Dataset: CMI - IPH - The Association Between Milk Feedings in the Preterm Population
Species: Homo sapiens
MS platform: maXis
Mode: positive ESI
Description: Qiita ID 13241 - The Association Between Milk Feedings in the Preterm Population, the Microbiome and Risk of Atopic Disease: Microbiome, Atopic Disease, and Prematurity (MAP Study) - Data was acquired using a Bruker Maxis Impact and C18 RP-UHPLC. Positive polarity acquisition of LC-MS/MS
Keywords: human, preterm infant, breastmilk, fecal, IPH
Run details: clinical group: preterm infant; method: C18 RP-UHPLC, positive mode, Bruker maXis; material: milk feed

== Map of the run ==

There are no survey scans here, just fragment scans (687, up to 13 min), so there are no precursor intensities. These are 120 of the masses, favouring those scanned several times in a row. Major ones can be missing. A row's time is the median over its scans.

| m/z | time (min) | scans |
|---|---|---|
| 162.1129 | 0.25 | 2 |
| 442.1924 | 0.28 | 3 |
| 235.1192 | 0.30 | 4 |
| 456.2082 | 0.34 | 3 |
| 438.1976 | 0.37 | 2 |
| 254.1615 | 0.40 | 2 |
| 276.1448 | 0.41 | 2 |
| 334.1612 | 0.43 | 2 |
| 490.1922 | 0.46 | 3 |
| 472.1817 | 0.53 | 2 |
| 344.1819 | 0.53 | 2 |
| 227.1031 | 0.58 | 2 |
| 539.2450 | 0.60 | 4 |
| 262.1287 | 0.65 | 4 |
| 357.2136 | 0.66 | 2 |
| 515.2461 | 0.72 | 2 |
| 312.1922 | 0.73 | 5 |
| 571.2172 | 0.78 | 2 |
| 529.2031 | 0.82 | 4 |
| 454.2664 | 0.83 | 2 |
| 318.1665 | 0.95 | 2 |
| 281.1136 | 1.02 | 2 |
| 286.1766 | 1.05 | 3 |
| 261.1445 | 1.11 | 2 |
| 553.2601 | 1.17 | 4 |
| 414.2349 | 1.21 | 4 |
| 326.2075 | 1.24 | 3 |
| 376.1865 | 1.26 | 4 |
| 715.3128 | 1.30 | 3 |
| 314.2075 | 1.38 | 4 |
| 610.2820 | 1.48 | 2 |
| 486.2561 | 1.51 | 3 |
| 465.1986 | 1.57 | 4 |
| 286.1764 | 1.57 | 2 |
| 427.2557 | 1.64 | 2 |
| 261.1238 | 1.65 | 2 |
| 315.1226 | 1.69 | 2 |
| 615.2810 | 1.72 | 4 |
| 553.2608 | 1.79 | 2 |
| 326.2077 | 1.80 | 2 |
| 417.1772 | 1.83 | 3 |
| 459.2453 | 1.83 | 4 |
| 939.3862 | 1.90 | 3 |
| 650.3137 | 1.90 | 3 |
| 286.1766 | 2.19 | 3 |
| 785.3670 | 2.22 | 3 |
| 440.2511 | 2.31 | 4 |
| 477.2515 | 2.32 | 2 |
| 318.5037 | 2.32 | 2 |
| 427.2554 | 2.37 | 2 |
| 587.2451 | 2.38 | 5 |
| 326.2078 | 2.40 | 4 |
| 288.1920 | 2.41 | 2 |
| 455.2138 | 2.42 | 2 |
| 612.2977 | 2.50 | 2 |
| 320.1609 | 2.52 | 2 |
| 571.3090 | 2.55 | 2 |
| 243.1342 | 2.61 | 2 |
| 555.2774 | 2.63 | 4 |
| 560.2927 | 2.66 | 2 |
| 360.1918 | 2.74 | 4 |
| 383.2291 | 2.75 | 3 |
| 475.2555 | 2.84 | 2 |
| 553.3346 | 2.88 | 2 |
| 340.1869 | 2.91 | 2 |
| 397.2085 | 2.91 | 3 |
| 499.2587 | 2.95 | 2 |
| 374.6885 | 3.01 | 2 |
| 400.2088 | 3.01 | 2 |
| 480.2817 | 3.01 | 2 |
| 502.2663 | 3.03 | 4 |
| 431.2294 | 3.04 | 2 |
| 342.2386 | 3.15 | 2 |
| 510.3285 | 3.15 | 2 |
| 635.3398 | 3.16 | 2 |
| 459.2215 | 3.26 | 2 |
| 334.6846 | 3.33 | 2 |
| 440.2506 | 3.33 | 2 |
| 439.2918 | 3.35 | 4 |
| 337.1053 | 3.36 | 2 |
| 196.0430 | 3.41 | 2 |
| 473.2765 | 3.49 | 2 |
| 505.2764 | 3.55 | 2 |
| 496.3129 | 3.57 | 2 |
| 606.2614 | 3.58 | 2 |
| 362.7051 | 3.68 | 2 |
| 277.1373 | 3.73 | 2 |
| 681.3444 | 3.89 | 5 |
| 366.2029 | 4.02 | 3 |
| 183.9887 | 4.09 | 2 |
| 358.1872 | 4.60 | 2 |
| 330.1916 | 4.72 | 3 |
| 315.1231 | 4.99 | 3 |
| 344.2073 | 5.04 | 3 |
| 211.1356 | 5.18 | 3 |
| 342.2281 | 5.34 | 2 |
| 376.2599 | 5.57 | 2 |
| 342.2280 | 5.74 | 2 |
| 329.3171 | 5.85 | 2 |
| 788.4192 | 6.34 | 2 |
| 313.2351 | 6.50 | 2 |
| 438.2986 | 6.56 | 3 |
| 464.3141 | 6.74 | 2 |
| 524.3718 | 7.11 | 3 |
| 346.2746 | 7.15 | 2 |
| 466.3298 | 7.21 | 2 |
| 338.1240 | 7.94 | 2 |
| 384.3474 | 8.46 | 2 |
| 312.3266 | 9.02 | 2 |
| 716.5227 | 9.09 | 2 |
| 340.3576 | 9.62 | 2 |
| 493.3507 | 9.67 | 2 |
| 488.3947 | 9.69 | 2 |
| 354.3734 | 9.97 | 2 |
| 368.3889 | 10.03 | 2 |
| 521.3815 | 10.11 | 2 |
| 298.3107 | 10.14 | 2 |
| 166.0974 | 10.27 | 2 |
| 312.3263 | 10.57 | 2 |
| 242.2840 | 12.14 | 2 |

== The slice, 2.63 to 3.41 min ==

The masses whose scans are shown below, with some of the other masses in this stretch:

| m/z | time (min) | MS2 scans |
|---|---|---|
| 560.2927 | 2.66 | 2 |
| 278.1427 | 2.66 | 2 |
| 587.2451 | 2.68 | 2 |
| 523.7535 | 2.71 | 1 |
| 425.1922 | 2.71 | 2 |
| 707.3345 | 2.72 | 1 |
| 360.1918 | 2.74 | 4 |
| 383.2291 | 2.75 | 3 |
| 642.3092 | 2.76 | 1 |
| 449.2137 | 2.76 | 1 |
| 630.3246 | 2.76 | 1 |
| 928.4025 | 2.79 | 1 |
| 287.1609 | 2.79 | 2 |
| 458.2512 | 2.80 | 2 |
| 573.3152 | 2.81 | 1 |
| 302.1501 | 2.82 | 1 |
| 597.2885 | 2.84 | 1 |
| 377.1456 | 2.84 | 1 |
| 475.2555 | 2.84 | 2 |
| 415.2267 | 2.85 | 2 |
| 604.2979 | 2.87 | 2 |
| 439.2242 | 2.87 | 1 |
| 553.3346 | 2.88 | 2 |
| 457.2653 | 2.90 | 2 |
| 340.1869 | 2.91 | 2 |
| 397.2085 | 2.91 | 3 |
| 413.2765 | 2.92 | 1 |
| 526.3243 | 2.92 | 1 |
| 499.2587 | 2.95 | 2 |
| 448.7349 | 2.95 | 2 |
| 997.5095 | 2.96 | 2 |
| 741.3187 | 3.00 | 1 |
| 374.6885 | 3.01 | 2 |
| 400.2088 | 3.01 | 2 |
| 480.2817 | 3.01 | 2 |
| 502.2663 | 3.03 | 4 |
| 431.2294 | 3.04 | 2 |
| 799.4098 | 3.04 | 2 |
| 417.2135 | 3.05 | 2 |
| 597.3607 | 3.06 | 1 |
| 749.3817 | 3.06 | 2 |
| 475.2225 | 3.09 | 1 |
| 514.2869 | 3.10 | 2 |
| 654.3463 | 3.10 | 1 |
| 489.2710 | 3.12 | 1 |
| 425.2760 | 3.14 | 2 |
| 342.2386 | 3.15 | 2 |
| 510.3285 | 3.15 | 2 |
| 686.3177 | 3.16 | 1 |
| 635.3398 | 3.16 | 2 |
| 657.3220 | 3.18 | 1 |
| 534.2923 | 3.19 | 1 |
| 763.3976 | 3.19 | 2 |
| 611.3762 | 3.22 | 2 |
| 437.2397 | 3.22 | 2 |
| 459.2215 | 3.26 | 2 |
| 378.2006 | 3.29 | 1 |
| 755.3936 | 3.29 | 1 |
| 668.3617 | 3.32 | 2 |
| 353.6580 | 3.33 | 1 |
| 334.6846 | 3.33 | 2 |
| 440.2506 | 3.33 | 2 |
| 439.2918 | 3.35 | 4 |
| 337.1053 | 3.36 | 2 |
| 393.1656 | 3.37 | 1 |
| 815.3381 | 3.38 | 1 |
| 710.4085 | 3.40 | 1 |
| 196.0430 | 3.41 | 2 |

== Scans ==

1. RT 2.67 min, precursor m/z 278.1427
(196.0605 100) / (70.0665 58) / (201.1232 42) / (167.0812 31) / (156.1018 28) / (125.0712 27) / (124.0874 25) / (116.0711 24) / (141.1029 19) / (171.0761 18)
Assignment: Best ion formula, uncertain: C12H24NO4S+. The call may need more than this one scan. Some main peaks are unassigned, so the spectrum may be mixed.

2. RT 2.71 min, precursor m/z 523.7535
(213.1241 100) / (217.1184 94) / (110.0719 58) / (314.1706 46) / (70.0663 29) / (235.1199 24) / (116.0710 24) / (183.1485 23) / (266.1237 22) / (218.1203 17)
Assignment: By mass alone: 116.0710 C5H10NO2+, 110.0719 C5H8N3+.

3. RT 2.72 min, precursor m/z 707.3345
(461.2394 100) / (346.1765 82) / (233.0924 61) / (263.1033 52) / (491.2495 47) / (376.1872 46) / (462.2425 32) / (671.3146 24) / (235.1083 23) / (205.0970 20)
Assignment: Precursor loses 2 H2O to 671.3146.

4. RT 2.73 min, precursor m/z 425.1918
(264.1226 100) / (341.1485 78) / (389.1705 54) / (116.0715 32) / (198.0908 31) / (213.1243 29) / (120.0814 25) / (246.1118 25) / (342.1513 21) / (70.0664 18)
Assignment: C20H29N2O8+; most likely C20H28N2O8 as [M+H]+. No structure assigned. (p = 0.96).
Structure candidates for C20H28N2O8 [M+H]+, most likely first: 0.19 O=C(CNC(Cc1ccccc1)C(=O)N1CCCC1C(=O)O)C(O)C(O)C(O)CO (in silico) | 0.04 O=C(O)C1CCCN1C(=O)C(Cc1ccccc1)NCC1(O)OC(CO)C(O)C1O (in silico) | 0.77 something else
Annotated peaks: 389.1705: C20H25N2O6+ (2 H2O lost) | 341.1485: C16H23NO7+• | 213.1243: C10H17N2O3+ | 120.0814: C8H10N+ | 116.0715: C5H10NO2+

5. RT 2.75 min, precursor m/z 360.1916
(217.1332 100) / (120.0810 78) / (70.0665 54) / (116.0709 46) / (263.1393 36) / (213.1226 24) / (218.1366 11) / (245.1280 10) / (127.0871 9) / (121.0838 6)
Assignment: Tentatively Pro-Phe-Pro, O=C(NC(Cc1ccccc1)C(=O)N1CCCC1C(=O)O)C1CCCN1 or a related isomer (C19H25N3O4, [M+H]+). (p = 0.56).
Annotated peaks: 263.1393: C14H19N2O3+ (C5H7NO lost) | 217.1332: C13H17N2O+ | 127.0871: C6H11N2O+ | 120.0810: C8H10N+ | 116.0709: C5H10NO2+

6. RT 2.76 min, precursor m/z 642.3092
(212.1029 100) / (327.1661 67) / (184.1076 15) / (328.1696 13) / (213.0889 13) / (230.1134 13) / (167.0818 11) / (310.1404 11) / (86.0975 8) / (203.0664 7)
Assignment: Ion formula C27H44N7O11+; adduct and structure open. (p = 0.99).
Annotated peaks: 310.1404: C14H20N3O5+ | 230.1134: C9H16N3O4+ | 213.0889: C10H9N6+ | 212.1029: C9H14N3O3+ | 203.0664: C7H11N2O5+ | 167.0818: C8H11N2O2+ | 86.0975: C5H12N+

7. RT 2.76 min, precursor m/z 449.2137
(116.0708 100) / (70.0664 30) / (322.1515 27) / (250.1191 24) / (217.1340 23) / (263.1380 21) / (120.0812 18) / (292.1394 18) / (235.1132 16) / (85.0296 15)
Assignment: By mass alone: 120.0812 C8H10N+, 116.0708 C5H10NO2+.

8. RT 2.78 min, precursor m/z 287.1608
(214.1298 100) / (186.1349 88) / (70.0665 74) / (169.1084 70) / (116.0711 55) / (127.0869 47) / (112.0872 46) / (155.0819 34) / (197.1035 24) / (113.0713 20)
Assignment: By mass alone: 169.1084 C7H13N4O+, 155.0819 C7H11N2O2+, 127.0869 C6H11N2O+, 116.0711 C5H10NO2+, 113.0713 C5H9N2O+, 112.0872 C5H10N3+.

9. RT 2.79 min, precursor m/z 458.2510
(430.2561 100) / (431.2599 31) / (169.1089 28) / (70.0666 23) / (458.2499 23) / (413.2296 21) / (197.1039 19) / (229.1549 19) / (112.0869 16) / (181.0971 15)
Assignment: Best ion formula, uncertain: C22H32N7O4+. (p = 0.69).
Structure candidates for C22H31N7O4 [M+H]+, most likely first: 0.08 N=C(N)NCCCC1NC(=O)CNC(=O)C2CCCN2C(=O)C(Cc2ccccc2)NC1=O (in silico) | 0.04 N=C(N)NCCCC1NC(=O)C2CCCN2C(=O)C(Cc2ccccc2)NC(=O)CNC1=O (in silico) | 0.88 something else
Annotated peaks: 458.2499: C22H32N7O4+ (precursor) | 430.2561: C21H32N7O3+ (CO lost) | 413.2296: C21H29N6O3+ (CH3NO lost) | 229.1549: C11H21N2O3+ | 197.1039: C8H13N4O2+ | 181.0971: C9H13N2O2+ | 169.1089: C7H13N4O+ | 112.0869: C5H10N3+

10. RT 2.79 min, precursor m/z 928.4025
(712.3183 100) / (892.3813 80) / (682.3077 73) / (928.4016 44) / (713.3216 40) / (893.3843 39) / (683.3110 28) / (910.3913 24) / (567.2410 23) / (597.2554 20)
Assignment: Precursor loses H2O to 910.3913, 2 H2O to 892.3813.

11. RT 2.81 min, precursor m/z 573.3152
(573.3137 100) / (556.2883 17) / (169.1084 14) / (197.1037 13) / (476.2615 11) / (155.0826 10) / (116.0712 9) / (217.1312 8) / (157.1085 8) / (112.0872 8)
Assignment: C27H41N8O6+; most likely C27H40N8O6 as [M+H]+. No structure assigned. (p = 0.95).
Structure candidates for C27H40N8O6 [M+H]+, most likely first: 0.10 NC(N)=NCCCC(N)C(=O)NCC(=O)N1CCCC1C(=O)NC(Cc1ccccc1)C(=O)N1CCCC1C(=O)O | 0.90 something else
Annotated peaks: 573.3137: C27H41N8O6+ (precursor) | 556.2883: C27H38N7O6+ (NH3 lost) | 476.2615: C22H34N7O5+ (C5H7NO lost) | 197.1037: C8H13N4O2+ | 169.1084: C7H13N4O+ | 157.1085: C6H13N4O+ | 155.0826: C7H11N2O2+ | 116.0712: C5H10NO2+ | 112.0872: C5H10N3+

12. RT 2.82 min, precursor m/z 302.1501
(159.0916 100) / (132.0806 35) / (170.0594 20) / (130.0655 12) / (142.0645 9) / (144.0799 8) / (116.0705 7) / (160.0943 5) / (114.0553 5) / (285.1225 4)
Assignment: [M+H]+ of C16H19N3O3; probably trp-pro, NC(Cc1c[nH]c2ccccc12)C(=O)N1CCCC1C(=O)O or a near isomer. (p = 0.85). Class: Carboxylic acids and derivatives.
Annotated peaks: 159.0916: C10H11N2+ | 142.0645: C10H8N+ | 132.0806: C9H10N+ | 130.0655: C9H8N+ | 116.0705: C5H10NO2+ | 114.0553: C5H8NO2+

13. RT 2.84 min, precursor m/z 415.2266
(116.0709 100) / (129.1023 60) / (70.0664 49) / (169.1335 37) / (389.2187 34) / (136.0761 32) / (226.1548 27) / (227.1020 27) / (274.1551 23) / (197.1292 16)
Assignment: By mass alone: 136.0761 C8H10NO+, 129.1023 C6H13N2O+, 116.0709 C5H10NO2+.

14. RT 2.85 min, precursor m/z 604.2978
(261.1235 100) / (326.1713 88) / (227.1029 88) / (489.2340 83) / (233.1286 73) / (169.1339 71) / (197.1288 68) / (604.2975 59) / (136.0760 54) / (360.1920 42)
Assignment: [M+H]+ of C29H41N5O9; probably beta-casochemotide-1, CC(C)C(NC(=O)C1CCCN1C(=O)C(N)Cc1ccc(O)cc1)C(=O)NC(CCC(=O)O)C(=O)N1CCCC1C(=O)O or a near isomer. (p = 0.74).
Annotated peaks: 604.2975: C29H42N5O9+ (precursor) | 489.2340: C24H33N4O7+ | 360.1920: C19H26N3O4+ | 326.1713: C15H24N3O5+ | 261.1235: C14H17N2O3+ | 233.1286: C13H17N2O2+ | 227.1029: C10H15N2O4+ | 197.1288: C10H17N2O2+ | 169.1339: C9H17N2O+ | 136.0760: C8H10NO+

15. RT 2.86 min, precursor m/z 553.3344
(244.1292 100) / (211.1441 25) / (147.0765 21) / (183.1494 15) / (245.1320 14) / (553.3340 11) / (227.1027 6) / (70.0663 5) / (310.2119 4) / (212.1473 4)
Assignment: Tentatively CC(C)CC(N)C(=O)N1CCCC1C(=O)NC(C(=O)N1CCCC1C(=O)NC(CCC(N)=O)C(=O)O)C(C)C or a related isomer (C26H44N6O7, [M+H]+). (p = 0.54).
Annotated peaks: 553.3340: C26H45N6O7+ (precursor) | 244.1292: C10H18N3O4+ | 227.1027: C10H15N2O4+ | 211.1441: C11H19N2O2+ | 183.1494: C10H19N2O+ | 147.0765: C5H11N2O3+

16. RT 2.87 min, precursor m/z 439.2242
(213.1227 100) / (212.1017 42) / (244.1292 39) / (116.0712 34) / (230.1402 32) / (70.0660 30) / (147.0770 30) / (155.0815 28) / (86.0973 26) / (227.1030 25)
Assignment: By mass alone: 155.0815 C7H11N2O2+, 147.0770 C5H11N2O3+, 116.0712 C5H10NO2+.

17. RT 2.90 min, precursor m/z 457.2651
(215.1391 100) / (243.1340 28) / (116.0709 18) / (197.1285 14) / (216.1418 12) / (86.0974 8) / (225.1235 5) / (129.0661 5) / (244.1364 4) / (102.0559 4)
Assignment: Best ion formula, uncertain: C21H37N4O7+. A better scan would help confirm this. (p = 0.86).
Annotated peaks: 243.1340: C11H19N2O4+ | 225.1235: C11H17N2O3+ | 215.1391: C10H19N2O3+ | 197.1285: C10H17N2O2+ | 129.0661: C5H9N2O2+ | 116.0709: C5H10NO2+ | 86.0974: C5H12N+

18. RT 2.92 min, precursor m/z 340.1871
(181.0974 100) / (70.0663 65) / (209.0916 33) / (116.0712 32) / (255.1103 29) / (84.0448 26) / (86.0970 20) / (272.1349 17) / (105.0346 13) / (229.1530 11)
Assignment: Best ion formula, uncertain: C16H26N3O5+. The call may need more than this one scan. (p = 0.56).
Annotated peaks: 255.1103: C12H17NO5+• | 181.0974: C9H13N2O2+ | 116.0712: C5H10NO2+ | 105.0346: C7H5O+ | 86.0970: C5H12N+ | 84.0448: C4H6NO+

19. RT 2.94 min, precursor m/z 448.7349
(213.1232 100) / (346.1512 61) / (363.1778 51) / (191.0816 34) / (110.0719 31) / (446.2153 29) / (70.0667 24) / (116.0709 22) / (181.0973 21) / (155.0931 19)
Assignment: By mass alone: 155.0931 C6H11N4O+, 116.0709 C5H10NO2+, 110.0719 C5H8N3+.

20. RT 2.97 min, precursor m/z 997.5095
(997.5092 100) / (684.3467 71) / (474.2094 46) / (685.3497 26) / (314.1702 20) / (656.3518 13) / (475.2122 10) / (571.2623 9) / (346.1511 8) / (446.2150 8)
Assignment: C46H69N12O13+; most likely C46H68N12O13 as [M+H]+. No structure assigned. (p = 0.73).
Structure candidates for C46H68N12O13 [M+H]+, most likely first: 0.08 CC(C)CC(NC(=O)C1CCCN1C(=O)C(CCC(N)=O)NC(=O)C(Cc1cnc[nH]1)NC(=O)C1CCCN1C(=O)C1CCC(=O)N1)C(=O)N1CCCC1C(=O)N1CCCC1C(=O)NC(C(=O)O)C(C)O (in silico) | 0.03 CCC(C)C(NC(=O)C1CCCN1C(=O)C(CCC(N)=O)NC(=O)C(Cc1cnc[nH]1)NC(=O)C1CCCN1C(=O)C1CCC(=O)N1)C(=O)N1CCCC1C(=O)N1CCCC1C(=O)NC(C(=O)O)C(C)O (in silico) | 0.89 something else

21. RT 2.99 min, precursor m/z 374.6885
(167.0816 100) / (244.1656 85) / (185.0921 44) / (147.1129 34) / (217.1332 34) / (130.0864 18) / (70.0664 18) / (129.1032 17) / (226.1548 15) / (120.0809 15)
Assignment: By mass alone: 167.0816 C8H11N2O2+, 147.1129 C6H15N2O2+, 130.0864 C6H12NO2+, 120.0809 C8H10N+.

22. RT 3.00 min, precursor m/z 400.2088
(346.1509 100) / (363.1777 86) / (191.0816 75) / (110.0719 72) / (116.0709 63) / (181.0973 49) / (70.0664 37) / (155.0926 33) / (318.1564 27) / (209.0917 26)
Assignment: By mass alone: 155.0926 C6H11N4O+, 116.0709 C5H10NO2+, 110.0719 C5H8N3+.

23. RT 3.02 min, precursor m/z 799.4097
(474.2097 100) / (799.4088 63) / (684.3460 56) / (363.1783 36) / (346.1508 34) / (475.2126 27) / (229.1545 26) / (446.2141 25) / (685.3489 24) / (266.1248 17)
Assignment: Best ion formula, uncertain: C37H55N10O10+. (p = 0.65).
Annotated peaks: 799.4088: C37H55N10O10+ (precursor) | 684.3460: C32H46N9O8+ | 446.2141: C19H32N3O9+ | 229.1545: C11H21N2O3+

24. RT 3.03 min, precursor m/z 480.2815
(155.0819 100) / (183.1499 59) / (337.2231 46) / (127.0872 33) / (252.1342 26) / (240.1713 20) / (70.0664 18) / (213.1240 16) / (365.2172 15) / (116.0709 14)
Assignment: Tentatively CCC(C)C(NC(=O)C1CCCN1C(=O)CNC(=O)C1CCCN1)C(=O)N1CCCC1C(=O)O or a related isomer (C23H37N5O6, [M+H]+). (p = 0.54).
Annotated peaks: 337.2231: C17H29N4O3+ | 252.1342: C12H18N3O3+ | 240.1713: C12H22N3O2+ | 213.1240: C10H17N2O3+ | 183.1499: C10H19N2O+ | 155.0819: C7H11N2O2+ | 127.0872: C6H11N2O+ | 116.0709: C5H10NO2+

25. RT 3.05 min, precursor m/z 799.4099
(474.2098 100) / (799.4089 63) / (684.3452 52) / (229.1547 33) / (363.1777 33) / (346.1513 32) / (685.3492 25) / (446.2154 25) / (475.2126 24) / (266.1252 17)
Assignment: Best ion formula, uncertain: C37H55N10O10+. (p = 0.65).
Annotated peaks: 799.4089: C37H55N10O10+ (precursor) | 266.1252: C11H16N5O3+ | 229.1547: C11H21N2O3+

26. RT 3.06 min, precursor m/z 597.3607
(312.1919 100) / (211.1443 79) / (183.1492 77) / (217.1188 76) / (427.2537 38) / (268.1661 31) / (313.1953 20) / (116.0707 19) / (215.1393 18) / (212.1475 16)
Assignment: C28H49N6O8+; most likely C28H48N6O8 as [M+H]+. No structure assigned. (p = 0.98).
Annotated peaks: 427.2537: C15H35N6O8+ | 312.1919: C15H26N3O4+ | 268.1661: C13H22N3O3+ | 217.1188: C9H17N2O4+ | 215.1393: C10H19N2O3+ | 211.1443: C11H19N2O2+ | 183.1492: C10H19N2O+ | 116.0707: C5H10NO2+

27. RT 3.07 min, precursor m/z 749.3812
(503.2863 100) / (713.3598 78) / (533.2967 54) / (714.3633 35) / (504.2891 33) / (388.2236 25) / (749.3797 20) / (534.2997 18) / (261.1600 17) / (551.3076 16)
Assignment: Formula C32H51F3N8O9 ([M+H]+), rings plus double bonds: 10. No structure assigned.
Annotated peaks: 749.3797: C32H52F3N8O9+ (precursor) | 713.3598: C32H48F3N8O7+ (2 H2O lost) | 388.2236: C21H30N3O4+

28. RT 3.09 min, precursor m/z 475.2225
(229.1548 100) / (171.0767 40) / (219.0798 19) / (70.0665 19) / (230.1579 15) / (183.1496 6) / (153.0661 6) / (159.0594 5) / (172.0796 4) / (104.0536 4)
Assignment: Ion formula C20H35N4O7S+; adduct and structure open. (p = 1.00).
Annotated peaks: 229.1548: C11H21N2O3+ | 219.0798: C8H15N2O3S+ | 183.1496: C10H19N2O+ | 171.0767: C7H11N2O3+ | 159.0594: C6H11N2OS+ | 153.0661: C7H9N2O2+ | 104.0536: C4H10NS+

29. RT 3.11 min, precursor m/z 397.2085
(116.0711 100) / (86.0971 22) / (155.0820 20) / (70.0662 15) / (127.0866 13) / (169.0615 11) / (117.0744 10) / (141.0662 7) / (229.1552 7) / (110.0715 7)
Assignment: C18H29N4O6+; most likely C18H28N4O6 as [M+H]+. No structure assigned. (p = 0.81).
Structure candidates for C18H28N4O6 [M+H]+, most likely first: 0.14 CC(C)CC(NC(=O)CNC(=O)C1CCC(=O)N1)C(=O)N1CCCC1C(=O)O (in silico) | 0.06 CCC(C)C(NC(=O)CNC(=O)C1CCC(=O)N1)C(=O)N1CCCC1C(=O)O (in silico) | 0.80 something else
Annotated peaks: 229.1552: C11H21N2O3+ | 169.0615: C7H9N2O3+ | 155.0820: C7H11N2O2+ | 141.0662: C6H9N2O2+ | 127.0866: C6H11N2O+ | 116.0711: C5H10NO2+ | 110.0715: C5H8N3+ | 86.0971: C5H12N+ | 70.0662: C4H8N+

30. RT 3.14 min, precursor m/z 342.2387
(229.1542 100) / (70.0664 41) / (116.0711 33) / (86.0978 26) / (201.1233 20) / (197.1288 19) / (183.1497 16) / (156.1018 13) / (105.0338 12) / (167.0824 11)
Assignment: C17H32N3O4+; most likely C17H31N3O4 as [M+H]+. No structure assigned.

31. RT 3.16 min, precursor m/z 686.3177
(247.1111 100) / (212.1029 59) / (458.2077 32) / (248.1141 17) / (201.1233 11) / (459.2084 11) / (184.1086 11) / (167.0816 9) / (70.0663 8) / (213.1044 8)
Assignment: C29H48N7O10S+; most likely C29H47N7O10S as [M+H]+. No structure assigned. (p = 0.96).
Annotated peaks: 212.1029: C9H14N3O3+ | 201.1233: C9H17N2O3+ | 184.1086: C8H14N3O2+ | 167.0816: C8H11N2O2+ | 70.0663: C4H8N+

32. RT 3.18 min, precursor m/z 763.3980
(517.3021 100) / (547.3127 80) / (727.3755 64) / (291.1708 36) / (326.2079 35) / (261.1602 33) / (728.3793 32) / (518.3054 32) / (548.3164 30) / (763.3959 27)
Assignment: No confident match or formula.

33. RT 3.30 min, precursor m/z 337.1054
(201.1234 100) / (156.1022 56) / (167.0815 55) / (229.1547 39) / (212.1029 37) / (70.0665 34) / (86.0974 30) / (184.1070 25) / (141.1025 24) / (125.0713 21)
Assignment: By mass alone: 156.1022 C8H14NO2+, 141.1025 C7H13N2O+, 125.0713 C6H9N2O+.

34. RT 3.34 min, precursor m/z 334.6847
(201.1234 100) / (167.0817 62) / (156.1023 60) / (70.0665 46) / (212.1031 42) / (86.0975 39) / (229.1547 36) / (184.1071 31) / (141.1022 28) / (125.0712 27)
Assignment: By mass alone: 125.0712 C6H9N2O+.

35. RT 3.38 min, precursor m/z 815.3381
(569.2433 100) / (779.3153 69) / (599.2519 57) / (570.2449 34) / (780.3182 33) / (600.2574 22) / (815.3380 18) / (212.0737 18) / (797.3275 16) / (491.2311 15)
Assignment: Precursor loses H2O to 797.3275, C12H20O10 to 491.2311.

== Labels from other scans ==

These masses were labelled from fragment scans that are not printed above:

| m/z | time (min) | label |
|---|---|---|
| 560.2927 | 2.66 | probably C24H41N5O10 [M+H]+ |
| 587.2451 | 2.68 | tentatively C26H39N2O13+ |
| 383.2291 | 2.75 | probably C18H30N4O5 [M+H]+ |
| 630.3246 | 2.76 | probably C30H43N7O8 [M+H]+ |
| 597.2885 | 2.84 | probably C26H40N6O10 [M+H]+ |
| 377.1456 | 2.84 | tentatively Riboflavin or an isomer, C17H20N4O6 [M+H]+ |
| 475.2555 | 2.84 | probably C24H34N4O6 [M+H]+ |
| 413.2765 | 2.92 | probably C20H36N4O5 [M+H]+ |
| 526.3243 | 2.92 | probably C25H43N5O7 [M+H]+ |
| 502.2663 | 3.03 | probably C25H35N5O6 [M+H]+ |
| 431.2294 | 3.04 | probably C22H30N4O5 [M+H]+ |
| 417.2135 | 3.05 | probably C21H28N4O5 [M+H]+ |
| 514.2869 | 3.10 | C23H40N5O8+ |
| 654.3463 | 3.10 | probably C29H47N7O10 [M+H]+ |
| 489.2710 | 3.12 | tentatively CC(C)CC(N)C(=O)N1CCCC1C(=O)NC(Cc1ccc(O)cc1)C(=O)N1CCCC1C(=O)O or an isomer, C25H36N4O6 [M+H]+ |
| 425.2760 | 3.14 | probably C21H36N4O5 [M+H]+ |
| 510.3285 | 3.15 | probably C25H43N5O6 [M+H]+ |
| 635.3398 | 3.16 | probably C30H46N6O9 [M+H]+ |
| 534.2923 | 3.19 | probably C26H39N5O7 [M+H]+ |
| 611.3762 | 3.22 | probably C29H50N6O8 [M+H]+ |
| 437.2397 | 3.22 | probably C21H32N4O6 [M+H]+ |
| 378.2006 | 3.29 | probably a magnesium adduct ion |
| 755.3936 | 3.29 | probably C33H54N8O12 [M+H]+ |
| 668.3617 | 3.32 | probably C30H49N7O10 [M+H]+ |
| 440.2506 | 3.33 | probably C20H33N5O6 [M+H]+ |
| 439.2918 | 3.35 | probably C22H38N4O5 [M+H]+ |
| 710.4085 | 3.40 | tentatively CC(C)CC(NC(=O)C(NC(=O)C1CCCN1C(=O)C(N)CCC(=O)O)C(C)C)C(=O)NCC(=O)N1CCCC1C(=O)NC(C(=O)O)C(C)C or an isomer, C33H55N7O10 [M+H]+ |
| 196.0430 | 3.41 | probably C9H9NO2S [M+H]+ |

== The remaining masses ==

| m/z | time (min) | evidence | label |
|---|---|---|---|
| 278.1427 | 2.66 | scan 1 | tentatively C12H24NO4S+ (the spectrum may be mixed) |
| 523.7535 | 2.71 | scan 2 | unassigned |
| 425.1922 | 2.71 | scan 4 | probably C20H28N2O8 [M+H]+ |
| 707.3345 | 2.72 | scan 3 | unassigned |
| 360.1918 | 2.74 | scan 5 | tentatively Pro-Phe-Pro or an isomer, C19H25N3O4 [M+H]+ |
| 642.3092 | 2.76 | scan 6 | C27H44N7O11+ |
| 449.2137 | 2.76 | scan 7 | unassigned |
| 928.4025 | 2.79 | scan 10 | unassigned |
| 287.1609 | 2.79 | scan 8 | unassigned |
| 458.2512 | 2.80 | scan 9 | tentatively C22H32N7O4+ |
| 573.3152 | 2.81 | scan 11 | probably C27H40N8O6 [M+H]+ |
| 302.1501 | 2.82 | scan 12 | likely trp-pro or an isomer, C16H19N3O3 [M+H]+ |
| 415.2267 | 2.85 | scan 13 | unassigned |
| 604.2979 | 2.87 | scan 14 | likely beta-casochemotide-1 or an isomer, C29H41N5O9 [M+H]+ |
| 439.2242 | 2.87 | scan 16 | unassigned |
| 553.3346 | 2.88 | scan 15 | tentatively CC(C)CC(N)C(=O)N1CCCC1C(=O)NC(C(=O)N1CCCC1C(=O)NC(CCC(N)=O)C(=O)O)C(C)C or an isomer, C26H44N6O7 [M+H]+ |
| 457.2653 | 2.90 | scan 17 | tentatively C21H37N4O7+ |
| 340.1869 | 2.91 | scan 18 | tentatively C16H26N3O5+ |
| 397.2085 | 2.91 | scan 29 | probably C18H28N4O6 [M+H]+ |
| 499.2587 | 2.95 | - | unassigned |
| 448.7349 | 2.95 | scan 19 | unassigned |
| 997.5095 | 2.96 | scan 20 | probably C46H68N12O13 [M+H]+ |
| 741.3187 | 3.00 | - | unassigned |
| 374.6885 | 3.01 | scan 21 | unassigned |
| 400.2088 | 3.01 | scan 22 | unassigned |
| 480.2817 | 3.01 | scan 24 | tentatively CCC(C)C(NC(=O)C1CCCN1C(=O)CNC(=O)C1CCCN1)C(=O)N1CCCC1C(=O)O or an isomer, C23H37N5O6 [M+H]+ |
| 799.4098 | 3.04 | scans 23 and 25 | tentatively C37H55N10O10+ |
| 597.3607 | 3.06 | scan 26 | probably C28H48N6O8 [M+H]+ |
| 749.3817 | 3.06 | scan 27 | probably C32H51F3N8O9 [M+H]+ |
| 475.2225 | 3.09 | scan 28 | C20H35N4O7S+ |
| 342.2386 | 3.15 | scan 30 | probably C17H31N3O4 [M+H]+ |
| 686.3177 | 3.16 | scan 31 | probably C29H47N7O10S [M+H]+ |
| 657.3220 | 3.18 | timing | probably [M+Na]+ of the molecule that gives 635.3398 (C30H46N6O9) |
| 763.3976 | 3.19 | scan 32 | unassigned |
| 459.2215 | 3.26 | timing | probably [M+Na]+ of the molecule that gives 437.2397 (C21H32N4O6) |
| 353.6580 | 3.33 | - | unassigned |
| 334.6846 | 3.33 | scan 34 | unassigned |
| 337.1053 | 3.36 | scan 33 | unassigned |
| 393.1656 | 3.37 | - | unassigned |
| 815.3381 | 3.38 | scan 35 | unassigned |

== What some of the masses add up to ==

- At 3.16 min, 2 masses probably come from one molecule, C30H46N6O9: 635.3398 [M+H]+ and 657.3220 [M+Na]+.
- At 3.22 min, 2 masses probably come from one molecule, C21H32N4O6: 437.2397 [M+H]+ and 459.2215 [M+Na]+.